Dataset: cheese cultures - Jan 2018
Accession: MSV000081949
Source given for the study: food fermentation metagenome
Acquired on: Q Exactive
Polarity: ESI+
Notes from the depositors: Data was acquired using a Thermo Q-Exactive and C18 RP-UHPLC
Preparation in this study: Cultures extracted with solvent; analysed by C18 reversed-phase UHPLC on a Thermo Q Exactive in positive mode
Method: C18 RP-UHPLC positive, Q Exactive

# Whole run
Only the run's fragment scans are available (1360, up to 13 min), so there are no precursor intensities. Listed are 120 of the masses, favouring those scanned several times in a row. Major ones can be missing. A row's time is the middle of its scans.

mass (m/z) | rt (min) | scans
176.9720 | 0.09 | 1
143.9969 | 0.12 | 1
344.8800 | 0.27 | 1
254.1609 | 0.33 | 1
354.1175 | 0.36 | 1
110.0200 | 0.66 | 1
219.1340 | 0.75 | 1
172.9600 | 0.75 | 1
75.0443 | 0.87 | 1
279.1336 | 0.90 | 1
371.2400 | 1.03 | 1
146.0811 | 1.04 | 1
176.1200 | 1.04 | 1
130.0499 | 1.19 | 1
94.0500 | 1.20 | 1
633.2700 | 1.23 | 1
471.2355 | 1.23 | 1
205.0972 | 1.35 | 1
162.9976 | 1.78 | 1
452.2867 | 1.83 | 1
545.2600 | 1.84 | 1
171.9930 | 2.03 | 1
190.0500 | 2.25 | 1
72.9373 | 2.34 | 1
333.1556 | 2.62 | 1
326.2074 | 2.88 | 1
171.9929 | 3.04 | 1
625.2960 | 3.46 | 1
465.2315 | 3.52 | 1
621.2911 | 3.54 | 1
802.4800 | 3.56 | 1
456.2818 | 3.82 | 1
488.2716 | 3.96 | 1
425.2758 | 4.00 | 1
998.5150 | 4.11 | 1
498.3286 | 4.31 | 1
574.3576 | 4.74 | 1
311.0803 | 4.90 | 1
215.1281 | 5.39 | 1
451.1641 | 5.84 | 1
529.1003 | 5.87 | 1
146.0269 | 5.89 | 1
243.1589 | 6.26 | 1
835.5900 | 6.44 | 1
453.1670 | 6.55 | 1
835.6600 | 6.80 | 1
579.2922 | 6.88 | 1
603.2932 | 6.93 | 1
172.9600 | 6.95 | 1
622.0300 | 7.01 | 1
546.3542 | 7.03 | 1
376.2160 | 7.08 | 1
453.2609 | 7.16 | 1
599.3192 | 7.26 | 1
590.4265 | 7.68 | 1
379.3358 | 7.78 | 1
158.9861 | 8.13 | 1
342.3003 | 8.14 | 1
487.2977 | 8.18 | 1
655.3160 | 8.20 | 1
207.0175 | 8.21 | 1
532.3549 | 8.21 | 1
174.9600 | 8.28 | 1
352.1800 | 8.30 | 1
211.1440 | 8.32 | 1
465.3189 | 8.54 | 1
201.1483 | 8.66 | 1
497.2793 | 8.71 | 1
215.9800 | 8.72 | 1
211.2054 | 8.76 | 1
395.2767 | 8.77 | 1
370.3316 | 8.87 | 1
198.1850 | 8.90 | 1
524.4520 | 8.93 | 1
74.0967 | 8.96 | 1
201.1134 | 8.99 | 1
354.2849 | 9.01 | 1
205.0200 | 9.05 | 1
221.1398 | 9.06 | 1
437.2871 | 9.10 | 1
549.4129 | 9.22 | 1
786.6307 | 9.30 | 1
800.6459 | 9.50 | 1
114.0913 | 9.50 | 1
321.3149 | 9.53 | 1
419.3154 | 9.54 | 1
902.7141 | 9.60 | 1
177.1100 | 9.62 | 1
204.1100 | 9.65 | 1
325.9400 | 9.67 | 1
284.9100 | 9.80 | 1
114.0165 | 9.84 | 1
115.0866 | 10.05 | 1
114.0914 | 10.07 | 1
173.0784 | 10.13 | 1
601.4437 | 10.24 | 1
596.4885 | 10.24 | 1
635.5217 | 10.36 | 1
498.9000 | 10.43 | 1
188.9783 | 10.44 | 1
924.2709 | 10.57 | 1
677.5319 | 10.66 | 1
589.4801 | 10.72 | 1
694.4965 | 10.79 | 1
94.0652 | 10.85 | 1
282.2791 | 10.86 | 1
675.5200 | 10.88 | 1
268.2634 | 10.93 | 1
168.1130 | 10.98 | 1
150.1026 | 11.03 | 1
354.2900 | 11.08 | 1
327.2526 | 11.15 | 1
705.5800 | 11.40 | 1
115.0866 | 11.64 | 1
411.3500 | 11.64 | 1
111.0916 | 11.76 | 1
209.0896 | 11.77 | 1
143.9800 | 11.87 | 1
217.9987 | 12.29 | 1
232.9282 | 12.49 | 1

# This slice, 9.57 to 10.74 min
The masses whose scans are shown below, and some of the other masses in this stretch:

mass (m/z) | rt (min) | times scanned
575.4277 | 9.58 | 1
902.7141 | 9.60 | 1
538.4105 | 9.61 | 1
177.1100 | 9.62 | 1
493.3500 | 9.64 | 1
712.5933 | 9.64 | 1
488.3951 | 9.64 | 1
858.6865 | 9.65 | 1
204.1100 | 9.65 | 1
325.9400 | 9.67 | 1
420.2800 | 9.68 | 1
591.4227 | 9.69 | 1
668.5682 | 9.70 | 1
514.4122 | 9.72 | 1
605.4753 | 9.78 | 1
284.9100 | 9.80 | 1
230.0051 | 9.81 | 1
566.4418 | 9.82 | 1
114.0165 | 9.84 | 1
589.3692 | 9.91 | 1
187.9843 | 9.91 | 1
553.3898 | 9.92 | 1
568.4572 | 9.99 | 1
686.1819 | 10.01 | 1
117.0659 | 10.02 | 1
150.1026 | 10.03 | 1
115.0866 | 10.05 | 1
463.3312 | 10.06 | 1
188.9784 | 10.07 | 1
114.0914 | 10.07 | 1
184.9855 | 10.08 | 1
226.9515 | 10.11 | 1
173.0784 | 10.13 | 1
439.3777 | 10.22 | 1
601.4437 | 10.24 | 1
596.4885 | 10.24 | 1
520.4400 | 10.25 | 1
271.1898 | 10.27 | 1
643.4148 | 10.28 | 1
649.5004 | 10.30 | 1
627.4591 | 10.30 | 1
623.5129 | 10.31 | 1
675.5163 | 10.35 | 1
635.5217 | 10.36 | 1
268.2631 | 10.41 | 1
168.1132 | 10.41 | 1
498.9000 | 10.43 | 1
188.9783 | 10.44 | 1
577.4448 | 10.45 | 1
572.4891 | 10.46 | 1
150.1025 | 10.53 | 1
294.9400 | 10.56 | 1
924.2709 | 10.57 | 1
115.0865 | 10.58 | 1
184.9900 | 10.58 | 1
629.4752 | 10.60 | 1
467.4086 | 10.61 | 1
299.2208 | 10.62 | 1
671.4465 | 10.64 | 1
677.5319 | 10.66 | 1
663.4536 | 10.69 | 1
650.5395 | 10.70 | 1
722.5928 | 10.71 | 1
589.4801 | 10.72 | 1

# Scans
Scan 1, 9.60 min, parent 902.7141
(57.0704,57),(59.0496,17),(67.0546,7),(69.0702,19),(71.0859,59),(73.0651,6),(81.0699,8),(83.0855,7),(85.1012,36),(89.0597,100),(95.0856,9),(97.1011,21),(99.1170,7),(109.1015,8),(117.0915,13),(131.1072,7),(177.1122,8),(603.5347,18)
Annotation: Low-mass fragments fit 131.1072 C7H15O2+, 117.0915 C6H13O2+, 109.1015 C8H13+, 99.1170 C7H15+, 97.1011 C7H13+, 95.0856 C7H11+, 89.0597 C4H9O2+, 85.1012 C6H13+, 83.0855 C6H11+, 81.0699 C6H9+, 73.0651 C4H9O+, 71.0859 C5H11+, 69.0702 C5H9+, 67.0546 C5H7+, 59.0496 C3H7O+, 57.0704 C4H9+. Commonly read as 89.0597 (polyethylene glycol unit), though other structures fit. No confident formula. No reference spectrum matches.

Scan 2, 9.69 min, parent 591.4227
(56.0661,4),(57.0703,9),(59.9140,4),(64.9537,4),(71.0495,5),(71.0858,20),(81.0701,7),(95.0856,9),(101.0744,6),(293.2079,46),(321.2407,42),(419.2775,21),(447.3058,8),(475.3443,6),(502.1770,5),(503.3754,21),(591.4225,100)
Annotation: Best ion formula, uncertain: C33H60NaO7+.
Assigned peaks: 57.0703 = C4H9+; 71.0495 = C4H7O+; 71.0858 = C5H11+; 81.0701 = C6H9+; 95.0856 = C7H11+; 293.2079 = C16H30NaO3+; 321.2407 = C18H34NaO3+; 419.2775 = C23H40NaO5+; 591.4225 = C33H60NaO7+ (precursor)

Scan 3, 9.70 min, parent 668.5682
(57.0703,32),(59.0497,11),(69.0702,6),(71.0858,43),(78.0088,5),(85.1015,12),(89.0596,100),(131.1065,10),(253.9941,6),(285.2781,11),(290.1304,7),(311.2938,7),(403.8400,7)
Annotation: Ion C36H78NO9+, likely [M+NH4]+ of C36H74O9; structure open.
Assigned peaks: 57.0703 = C4H9+; 59.0497 = C3H7O+; 69.0702 = C5H9+; 71.0858 = C5H11+; 85.1015 = C6H13+; 131.1065 = C7H15O2+; 285.2781 = C18H37O2+; 311.2938 = C20H39O2+
Possible structures for C36H74O9 [M+NH4]+ (probability): 17% CCCCCCCCCCCCCCOCC(C)OCC(C)OCC(C)OCC(C)OCC(C)OCC(C)OCCOCCO; 8% CCCCCCCCCCCCCCCOCC(C)OCC(C)OCC(C)OCC(C)OCC(C)OCCOCCOCCO; 3% CCCCCCCCCCCCCCCCOCC(C)OCC(C)OCC(C)OCC(C)OCCOCCOCCOCCO (in silico); 72% something else

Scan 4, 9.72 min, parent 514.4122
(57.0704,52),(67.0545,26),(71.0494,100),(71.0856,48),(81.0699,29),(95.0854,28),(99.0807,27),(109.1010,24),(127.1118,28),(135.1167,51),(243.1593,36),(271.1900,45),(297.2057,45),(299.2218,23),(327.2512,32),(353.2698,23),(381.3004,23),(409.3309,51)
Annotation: Best ion formula, uncertain: C29H56NO6+.
Assigned peaks: 57.0704 = C4H9+; 67.0545 = C5H7+; 71.0494 = C4H7O+; 71.0856 = C5H11+; 81.0699 = C6H9+; 95.0854 = C7H11+; 99.0807 = C6H11O+; 109.1010 = C8H13+; 127.1118 = C8H15O+; 135.1167 = C10H15+; 243.1593 = C13H23O4+; 271.1900 = C15H27O4+; 297.2057 = C17H29O4+; 299.2218 = C17H31O4+; 353.2698 = C21H37O4+; 381.3004 = C23H41O4+; 409.3309 = C25H45O4+

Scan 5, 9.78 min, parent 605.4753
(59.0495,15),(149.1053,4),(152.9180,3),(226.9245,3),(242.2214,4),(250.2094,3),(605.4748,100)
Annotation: Best ion formula, uncertain: C35H66NaO6+. This scan alone may not settle the call.

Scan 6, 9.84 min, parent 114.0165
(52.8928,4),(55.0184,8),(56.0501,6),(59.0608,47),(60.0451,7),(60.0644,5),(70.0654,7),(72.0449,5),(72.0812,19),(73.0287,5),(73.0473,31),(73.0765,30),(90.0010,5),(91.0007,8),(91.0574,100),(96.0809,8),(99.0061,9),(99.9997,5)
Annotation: No confident formula. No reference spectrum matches.

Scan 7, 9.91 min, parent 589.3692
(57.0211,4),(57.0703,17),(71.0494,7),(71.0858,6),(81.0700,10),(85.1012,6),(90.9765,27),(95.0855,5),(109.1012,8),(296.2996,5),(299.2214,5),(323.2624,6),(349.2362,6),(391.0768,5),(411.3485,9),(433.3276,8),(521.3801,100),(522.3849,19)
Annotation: Low-mass fragments fit 109.1012 C8H13+, 95.0855 C7H11+, 85.1012 C6H13+, 81.0700 C6H9+, 71.0858 C5H11+, 71.0494 C4H7O+, 57.0703 C4H9+. No confident formula. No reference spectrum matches.

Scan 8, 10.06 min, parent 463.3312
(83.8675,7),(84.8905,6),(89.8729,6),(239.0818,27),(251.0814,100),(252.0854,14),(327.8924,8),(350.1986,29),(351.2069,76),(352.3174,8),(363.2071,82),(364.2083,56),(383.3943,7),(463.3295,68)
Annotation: [M+H]+ of C30H42N2O2; a weak lead is 1,4-bis(octylamino)anthracene-9,10-dione, CCCCCCCCNc1ccc(NCCCCCCCC)c2c1C(=O)c1ccccc1C2=O or something close to it.
Assigned peaks: 239.0818 = C14H11N2O2+; 251.0814 = C15H11N2O2+; 350.1986 = C22H26N2O2+•; 351.2069 = C22H27N2O2+; 363.2071 = C23H27N2O2+; 463.3295 = C30H43N2O2+ (precursor)
Possible structures for C30H42N2O2 [M+H]+ (probability): 26% 1,4-bis(octylamino)anthracene-9,10-dione, CCCCCCCCNc1ccc(NCCCCCCCC)c2c1C(=O)c1ccccc1C2=O; 26% 1,4-bis(2-ethylhexylamino)anthracene-9,10-dione, CCCCC(CC)CNc1ccc(NCC(CC)CCCC)c2c1C(=O)c1ccccc1C2=O; 48% something else

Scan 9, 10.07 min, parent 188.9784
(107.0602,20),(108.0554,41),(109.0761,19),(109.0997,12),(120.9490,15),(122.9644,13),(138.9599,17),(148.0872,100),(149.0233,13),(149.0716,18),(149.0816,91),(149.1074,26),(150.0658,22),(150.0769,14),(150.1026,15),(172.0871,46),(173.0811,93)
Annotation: Likely inorganic or metal-containing ion. This scan alone may not settle the call.

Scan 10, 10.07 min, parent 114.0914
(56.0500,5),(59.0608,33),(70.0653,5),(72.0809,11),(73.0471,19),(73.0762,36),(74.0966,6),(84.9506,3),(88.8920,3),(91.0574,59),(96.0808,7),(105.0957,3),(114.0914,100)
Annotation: Ion C6H12NO+, likely [M+H]+ of C6H11NO; structure open. Much of the strong signal is not assigned to this ion.

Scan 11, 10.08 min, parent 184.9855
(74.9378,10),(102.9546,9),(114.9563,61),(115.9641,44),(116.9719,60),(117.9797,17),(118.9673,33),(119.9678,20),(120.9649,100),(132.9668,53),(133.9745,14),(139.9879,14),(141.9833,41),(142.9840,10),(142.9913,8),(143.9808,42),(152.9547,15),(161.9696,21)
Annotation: Likely inorganic or metal-containing ion.

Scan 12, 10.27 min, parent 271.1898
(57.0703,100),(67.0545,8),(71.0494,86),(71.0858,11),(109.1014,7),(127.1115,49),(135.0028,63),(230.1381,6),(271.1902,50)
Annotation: Best ion formula, uncertain: C15H27O4+.
Assigned peaks: 57.0703 = C4H9+; 67.0545 = C5H7+; 71.0494 = C4H7O+; 71.0858 = C5H11+; 109.1014 = C8H13+; 127.1115 = C8H15O+; 271.1902 = C15H27O4+ (precursor)

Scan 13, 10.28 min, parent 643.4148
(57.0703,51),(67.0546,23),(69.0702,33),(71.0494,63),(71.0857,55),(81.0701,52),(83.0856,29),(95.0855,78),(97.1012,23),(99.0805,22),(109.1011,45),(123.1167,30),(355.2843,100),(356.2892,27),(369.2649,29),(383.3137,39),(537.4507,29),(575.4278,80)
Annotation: Low-mass fragments fit 123.1167 C9H15+, 109.1011 C8H13+, 99.0805 C6H11O+, 97.1012 C7H13+, 95.0855 C7H11+, 83.0856 C6H11+, 81.0701 C6H9+, 71.0857 C5H11+, 71.0494 C4H7O+, 69.0702 C5H9+, 67.0546 C5H7+, 57.0703 C4H9+. No confident formula. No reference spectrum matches.

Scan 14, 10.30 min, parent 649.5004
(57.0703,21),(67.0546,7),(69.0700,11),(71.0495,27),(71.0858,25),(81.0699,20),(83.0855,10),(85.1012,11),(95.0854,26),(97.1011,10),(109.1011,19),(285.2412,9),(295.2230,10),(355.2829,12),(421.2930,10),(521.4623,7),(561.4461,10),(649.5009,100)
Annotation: Best ion formula, uncertain: C37H70NaO7+.
Assigned peaks: 57.0703 = C4H9+; 67.0546 = C5H7+; 69.0700 = C5H9+; 71.0495 = C4H7O+; 71.0858 = C5H11+; 81.0699 = C6H9+; 83.0855 = C6H11+; 85.1012 = C6H13+; 95.0854 = C7H11+; 97.1011 = C7H13+; 109.1011 = C8H13+; 421.2930 = C23H42NaO5+; 649.5009 = C37H70NaO7+ (precursor)

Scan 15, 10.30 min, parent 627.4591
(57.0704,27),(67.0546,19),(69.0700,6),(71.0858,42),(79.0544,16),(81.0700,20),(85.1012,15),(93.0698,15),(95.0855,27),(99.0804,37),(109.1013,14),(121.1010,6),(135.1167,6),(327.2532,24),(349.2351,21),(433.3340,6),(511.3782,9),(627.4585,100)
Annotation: Best ion formula, uncertain: C37H64NaO6+.
Assigned peaks: 57.0704 = C4H9+; 67.0546 = C5H7+; 69.0700 = C5H9+; 71.0858 = C5H11+; 79.0544 = C6H7+; 81.0700 = C6H9+; 85.1012 = C6H13+; 93.0698 = C7H9+; 95.0855 = C7H11+; 99.0804 = C6H11O+; 109.1013 = C8H13+; 121.1010 = C9H13+; 135.1167 = C10H15+; 327.2532 = C19H35O4+; 349.2351 = C19H34NaO4+; 627.4585 = C37H64NaO6+ (precursor)

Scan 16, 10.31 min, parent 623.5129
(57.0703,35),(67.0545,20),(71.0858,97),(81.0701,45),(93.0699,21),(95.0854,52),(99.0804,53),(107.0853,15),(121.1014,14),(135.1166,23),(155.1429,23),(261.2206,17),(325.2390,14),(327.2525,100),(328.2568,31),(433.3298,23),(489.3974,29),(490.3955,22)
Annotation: Low-mass fragments fit 155.1429 C10H19O+, 135.1166 C10H15+, 121.1014 C9H13+, 107.0853 C8H11+, 99.0804 C6H11O+, 95.0854 C7H11+, 93.0699 C7H9+, 81.0701 C6H9+, 71.0858 C5H11+, 67.0545 C5H7+, 57.0703 C4H9+. No confident formula. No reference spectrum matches.

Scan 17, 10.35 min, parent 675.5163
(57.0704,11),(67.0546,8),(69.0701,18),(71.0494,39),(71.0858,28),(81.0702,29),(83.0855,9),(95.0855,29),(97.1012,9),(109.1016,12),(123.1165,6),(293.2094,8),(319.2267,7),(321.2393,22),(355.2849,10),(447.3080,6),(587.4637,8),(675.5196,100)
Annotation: Best ion formula, uncertain: C39H72NaO7+.
Assigned peaks: 57.0704 = C4H9+; 67.0546 = C5H7+; 69.0701 = C5H9+; 71.0494 = C4H7O+; 71.0858 = C5H11+; 81.0702 = C6H9+; 83.0855 = C6H11+; 95.0855 = C7H11+; 97.1012 = C7H13+; 109.1016 = C8H13+; 123.1165 = C9H15+; 293.2094 = C16H30NaO3+; 319.2267 = C20H31O3+; 321.2393 = C18H34NaO3+; 355.2849 = C21H39O4+; 447.3080 = C25H44NaO5+; 587.4637 = C35H64NaO5+; 675.5196 = C39H72NaO7+ (precursor)

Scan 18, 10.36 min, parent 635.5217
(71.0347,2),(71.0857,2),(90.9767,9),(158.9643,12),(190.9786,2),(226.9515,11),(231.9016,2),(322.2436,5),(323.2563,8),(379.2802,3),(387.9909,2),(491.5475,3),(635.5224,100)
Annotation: Likely inorganic or metal-containing ion.

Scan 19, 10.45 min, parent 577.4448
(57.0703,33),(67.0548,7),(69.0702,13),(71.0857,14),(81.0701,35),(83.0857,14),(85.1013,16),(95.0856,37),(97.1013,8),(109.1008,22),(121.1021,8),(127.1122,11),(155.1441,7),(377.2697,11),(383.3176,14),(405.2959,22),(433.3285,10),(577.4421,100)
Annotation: Best ion formula, uncertain: C33H62NaO6+.
Assigned peaks: 57.0703 = C4H9+; 67.0548 = C5H7+; 69.0702 = C5H9+; 71.0857 = C5H11+; 81.0701 = C6H9+; 83.0857 = C6H11+; 85.1013 = C6H13+; 95.0856 = C7H11+; 97.1013 = C7H13+; 109.1008 = C8H13+; 121.1021 = C9H13+; 127.1122 = C8H15O+; 433.3285 = C25H46NaO4+; 577.4421 = C33H62NaO6+ (precursor)

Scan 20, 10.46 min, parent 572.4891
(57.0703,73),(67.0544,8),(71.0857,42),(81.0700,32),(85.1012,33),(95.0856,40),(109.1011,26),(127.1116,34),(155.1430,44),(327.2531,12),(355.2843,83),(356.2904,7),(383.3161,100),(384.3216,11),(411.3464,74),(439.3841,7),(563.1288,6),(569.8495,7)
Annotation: [M+NH4]+ of TG 30:0, C33H62O6 (rule-based lipid annotation). Sum composition; the individual chains are not resolved.
Assigned peaks: 57.0703 = C4H9+; 67.0544 = C5H7+; 71.0857 = C5H11+; 81.0700 = C6H9+; 85.1012 = C6H13+; 95.0856 = C7H11+; 109.1011 = C8H13+; 127.1116 = C8H15O+; 155.1430 = C10H19O+; 327.2531 = C19H35O4+; 355.2843 = C21H39O4+; 383.3161 = C23H43O4+; 411.3464 = C25H47O4+

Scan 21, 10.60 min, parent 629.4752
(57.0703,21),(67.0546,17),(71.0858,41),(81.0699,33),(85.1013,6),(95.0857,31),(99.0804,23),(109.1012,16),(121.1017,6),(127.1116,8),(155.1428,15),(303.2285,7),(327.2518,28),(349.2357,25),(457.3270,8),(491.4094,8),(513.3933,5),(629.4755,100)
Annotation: Ion C37H66NaO6+, likely [M+Na]+ of C37H66O6; structure open.
Assigned peaks: 57.0703 = C4H9+; 67.0546 = C5H7+; 71.0858 = C5H11+; 81.0699 = C6H9+; 85.1013 = C6H13+; 95.0857 = C7H11+; 99.0804 = C6H11O+; 109.1012 = C8H13+; 121.1017 = C9H13+; 127.1116 = C8H15O+; 155.1428 = C10H19O+; 303.2285 = C18H32NaO2+; 349.2357 = C19H34NaO4+; 457.3270 = C27H46NaO4+; 491.4094 = C31H55O4+; 513.3933 = C31H54NaO4+; 629.4755 = C37H66NaO6+ (precursor)

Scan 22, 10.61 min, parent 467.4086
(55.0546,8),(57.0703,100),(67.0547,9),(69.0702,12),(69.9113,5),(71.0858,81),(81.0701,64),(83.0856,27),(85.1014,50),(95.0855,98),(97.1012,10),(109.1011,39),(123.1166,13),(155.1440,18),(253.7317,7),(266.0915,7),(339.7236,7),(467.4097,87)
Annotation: Best ion formula, uncertain: C29H55O4+.
Assigned peaks: 55.0546 = C4H7+; 57.0703 = C4H9+; 67.0547 = C5H7+; 69.0702 = C5H9+; 71.0858 = C5H11+; 81.0701 = C6H9+; 83.0856 = C6H11+; 85.1014 = C6H13+; 95.0855 = C7H11+; 97.1012 = C7H13+; 109.1011 = C8H13+; 123.1166 = C9H15+; 467.4097 = C29H55O4+ (precursor)

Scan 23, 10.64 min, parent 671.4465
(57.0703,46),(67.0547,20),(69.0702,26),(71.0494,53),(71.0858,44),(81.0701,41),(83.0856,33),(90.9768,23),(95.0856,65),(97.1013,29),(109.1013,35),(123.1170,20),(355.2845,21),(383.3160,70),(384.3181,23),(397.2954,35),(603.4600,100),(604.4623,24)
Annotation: Low-mass fragments fit 123.1170 C9H15+, 109.1013 C8H13+, 97.1013 C7H13+, 95.0856 C7H11+, 83.0856 C6H11+, 81.0701 C6H9+, 71.0858 C5H11+, 71.0494 C4H7O+, 69.0702 C5H9+, 67.0547 C5H7+, 57.0703 C4H9+. Tentative formulas, best first: C35H63N2O10+, score 0.17. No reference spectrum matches.

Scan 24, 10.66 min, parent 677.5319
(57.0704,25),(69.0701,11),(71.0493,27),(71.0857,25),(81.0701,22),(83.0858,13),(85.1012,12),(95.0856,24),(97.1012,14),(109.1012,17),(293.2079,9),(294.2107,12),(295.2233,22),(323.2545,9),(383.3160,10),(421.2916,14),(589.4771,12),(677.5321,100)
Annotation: Best ion formula, uncertain: C39H74NaO7+.
Assigned peaks: 57.0704 = C4H9+; 69.0701 = C5H9+; 71.0493 = C4H7O+; 71.0857 = C5H11+; 81.0701 = C6H9+; 83.0858 = C6H11+; 85.1012 = C6H13+; 95.0856 = C7H11+; 97.1012 = C7H13+; 109.1012 = C8H13+; 293.2079 = C16H30NaO3+; 295.2233 = C16H32NaO3+; 323.2545 = C18H36NaO3+; 383.3160 = C23H43O4+; 421.2916 = C23H42NaO5+; 677.5321 = C39H74NaO7+ (precursor)

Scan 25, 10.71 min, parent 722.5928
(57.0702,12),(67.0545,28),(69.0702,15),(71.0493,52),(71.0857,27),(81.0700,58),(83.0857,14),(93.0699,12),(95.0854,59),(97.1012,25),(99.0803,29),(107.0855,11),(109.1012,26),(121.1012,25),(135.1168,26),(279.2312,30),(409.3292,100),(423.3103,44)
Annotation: Low-mass fragments fit 135.1168 C10H15+, 121.1012 C9H13+, 109.1012 C8H13+, 107.0855 C8H11+, 99.0803 C6H11O+, 97.1012 C7H13+, 95.0854 C7H11+, 93.0699 C7H9+, 83.0857 C6H11+, 81.0700 C6H9+, 71.0857 C5H11+, 71.0493 C4H7O+, 69.0702 C5H9+, 67.0545 C5H7+, 57.0702 C4H9+. No confident formula. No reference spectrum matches.

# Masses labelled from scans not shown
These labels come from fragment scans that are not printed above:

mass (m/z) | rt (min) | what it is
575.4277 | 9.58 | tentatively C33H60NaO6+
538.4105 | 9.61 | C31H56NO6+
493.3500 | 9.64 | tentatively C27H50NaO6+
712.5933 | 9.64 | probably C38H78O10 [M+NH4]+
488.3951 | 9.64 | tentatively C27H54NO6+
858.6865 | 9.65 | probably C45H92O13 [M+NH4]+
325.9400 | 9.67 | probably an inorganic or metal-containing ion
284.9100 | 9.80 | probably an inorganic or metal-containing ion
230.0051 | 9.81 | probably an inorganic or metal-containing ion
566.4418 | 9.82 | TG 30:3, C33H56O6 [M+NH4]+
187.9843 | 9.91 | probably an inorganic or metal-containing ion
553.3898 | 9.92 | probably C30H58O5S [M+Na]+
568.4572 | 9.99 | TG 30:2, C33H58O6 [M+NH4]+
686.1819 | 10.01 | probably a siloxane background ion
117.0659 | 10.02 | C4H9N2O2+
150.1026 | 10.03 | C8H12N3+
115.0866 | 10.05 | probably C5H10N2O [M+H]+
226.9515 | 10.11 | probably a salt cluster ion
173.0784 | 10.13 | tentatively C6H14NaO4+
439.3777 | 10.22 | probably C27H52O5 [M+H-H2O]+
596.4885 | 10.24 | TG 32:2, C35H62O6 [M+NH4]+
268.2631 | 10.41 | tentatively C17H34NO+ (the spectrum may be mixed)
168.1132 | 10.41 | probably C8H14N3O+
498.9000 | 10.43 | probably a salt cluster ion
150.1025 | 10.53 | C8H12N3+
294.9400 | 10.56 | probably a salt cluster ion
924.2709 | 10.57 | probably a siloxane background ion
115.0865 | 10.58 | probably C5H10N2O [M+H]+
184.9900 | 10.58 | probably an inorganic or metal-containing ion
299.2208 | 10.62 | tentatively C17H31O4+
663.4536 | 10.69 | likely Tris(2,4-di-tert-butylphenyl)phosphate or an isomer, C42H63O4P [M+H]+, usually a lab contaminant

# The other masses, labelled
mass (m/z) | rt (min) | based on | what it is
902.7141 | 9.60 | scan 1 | unknown
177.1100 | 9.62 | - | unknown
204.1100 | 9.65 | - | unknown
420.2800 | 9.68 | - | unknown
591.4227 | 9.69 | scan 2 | tentatively C33H60NaO7+
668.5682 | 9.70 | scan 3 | probably C36H74O9 [M+NH4]+
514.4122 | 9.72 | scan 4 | tentatively C29H56NO6+
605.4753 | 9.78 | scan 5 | tentatively C35H66NaO6+
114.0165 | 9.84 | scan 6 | unknown
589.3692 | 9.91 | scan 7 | unknown
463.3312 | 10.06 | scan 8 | tentatively 1,4-bis(octylamino)anthracene-9,10-dione or an isomer, C30H42N2O2 [M+H]+, usually a lab contaminant
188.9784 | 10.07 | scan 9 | probably an inorganic or metal-containing ion
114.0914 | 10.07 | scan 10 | probably C6H11NO [M+H]+ (the spectrum may be mixed)
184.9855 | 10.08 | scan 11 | probably an inorganic or metal-containing ion
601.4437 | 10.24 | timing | probably [M+Na]+ of the molecule that gives 596.4885 (TG 32:2)
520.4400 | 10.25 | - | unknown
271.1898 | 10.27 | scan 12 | tentatively C15H27O4+
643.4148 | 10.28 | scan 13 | unknown
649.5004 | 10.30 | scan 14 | tentatively C37H70NaO7+
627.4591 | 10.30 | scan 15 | tentatively C37H64NaO6+
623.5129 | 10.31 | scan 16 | unknown
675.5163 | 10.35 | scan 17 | tentatively C39H72NaO7+
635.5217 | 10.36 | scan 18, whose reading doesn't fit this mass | unknown
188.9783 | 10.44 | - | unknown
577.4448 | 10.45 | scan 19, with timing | probably [M+Na]+ of the molecule that gives 572.4891 (TG 30:0)
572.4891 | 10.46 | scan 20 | TG 30:0, C33H62O6 [M+NH4]+
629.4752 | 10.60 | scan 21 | probably C37H66O6 [M+Na]+
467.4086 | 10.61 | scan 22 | tentatively C29H55O4+
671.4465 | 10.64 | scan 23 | unknown
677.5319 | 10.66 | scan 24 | tentatively C39H74NaO7+
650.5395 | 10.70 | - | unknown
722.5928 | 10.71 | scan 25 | unknown
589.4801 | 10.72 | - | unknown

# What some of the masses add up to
- At 10.24 min, 2 masses probably come from one molecule, TG 32:2 (C35H62O6): 596.4885 [M+NH4]+ and 601.4437 [M+Na]+.
- At 10.46 min, 2 masses probably come from one molecule, TG 30:0 (C33H62O6): 572.4891 [M+NH4]+ and 577.4448 [M+Na]+.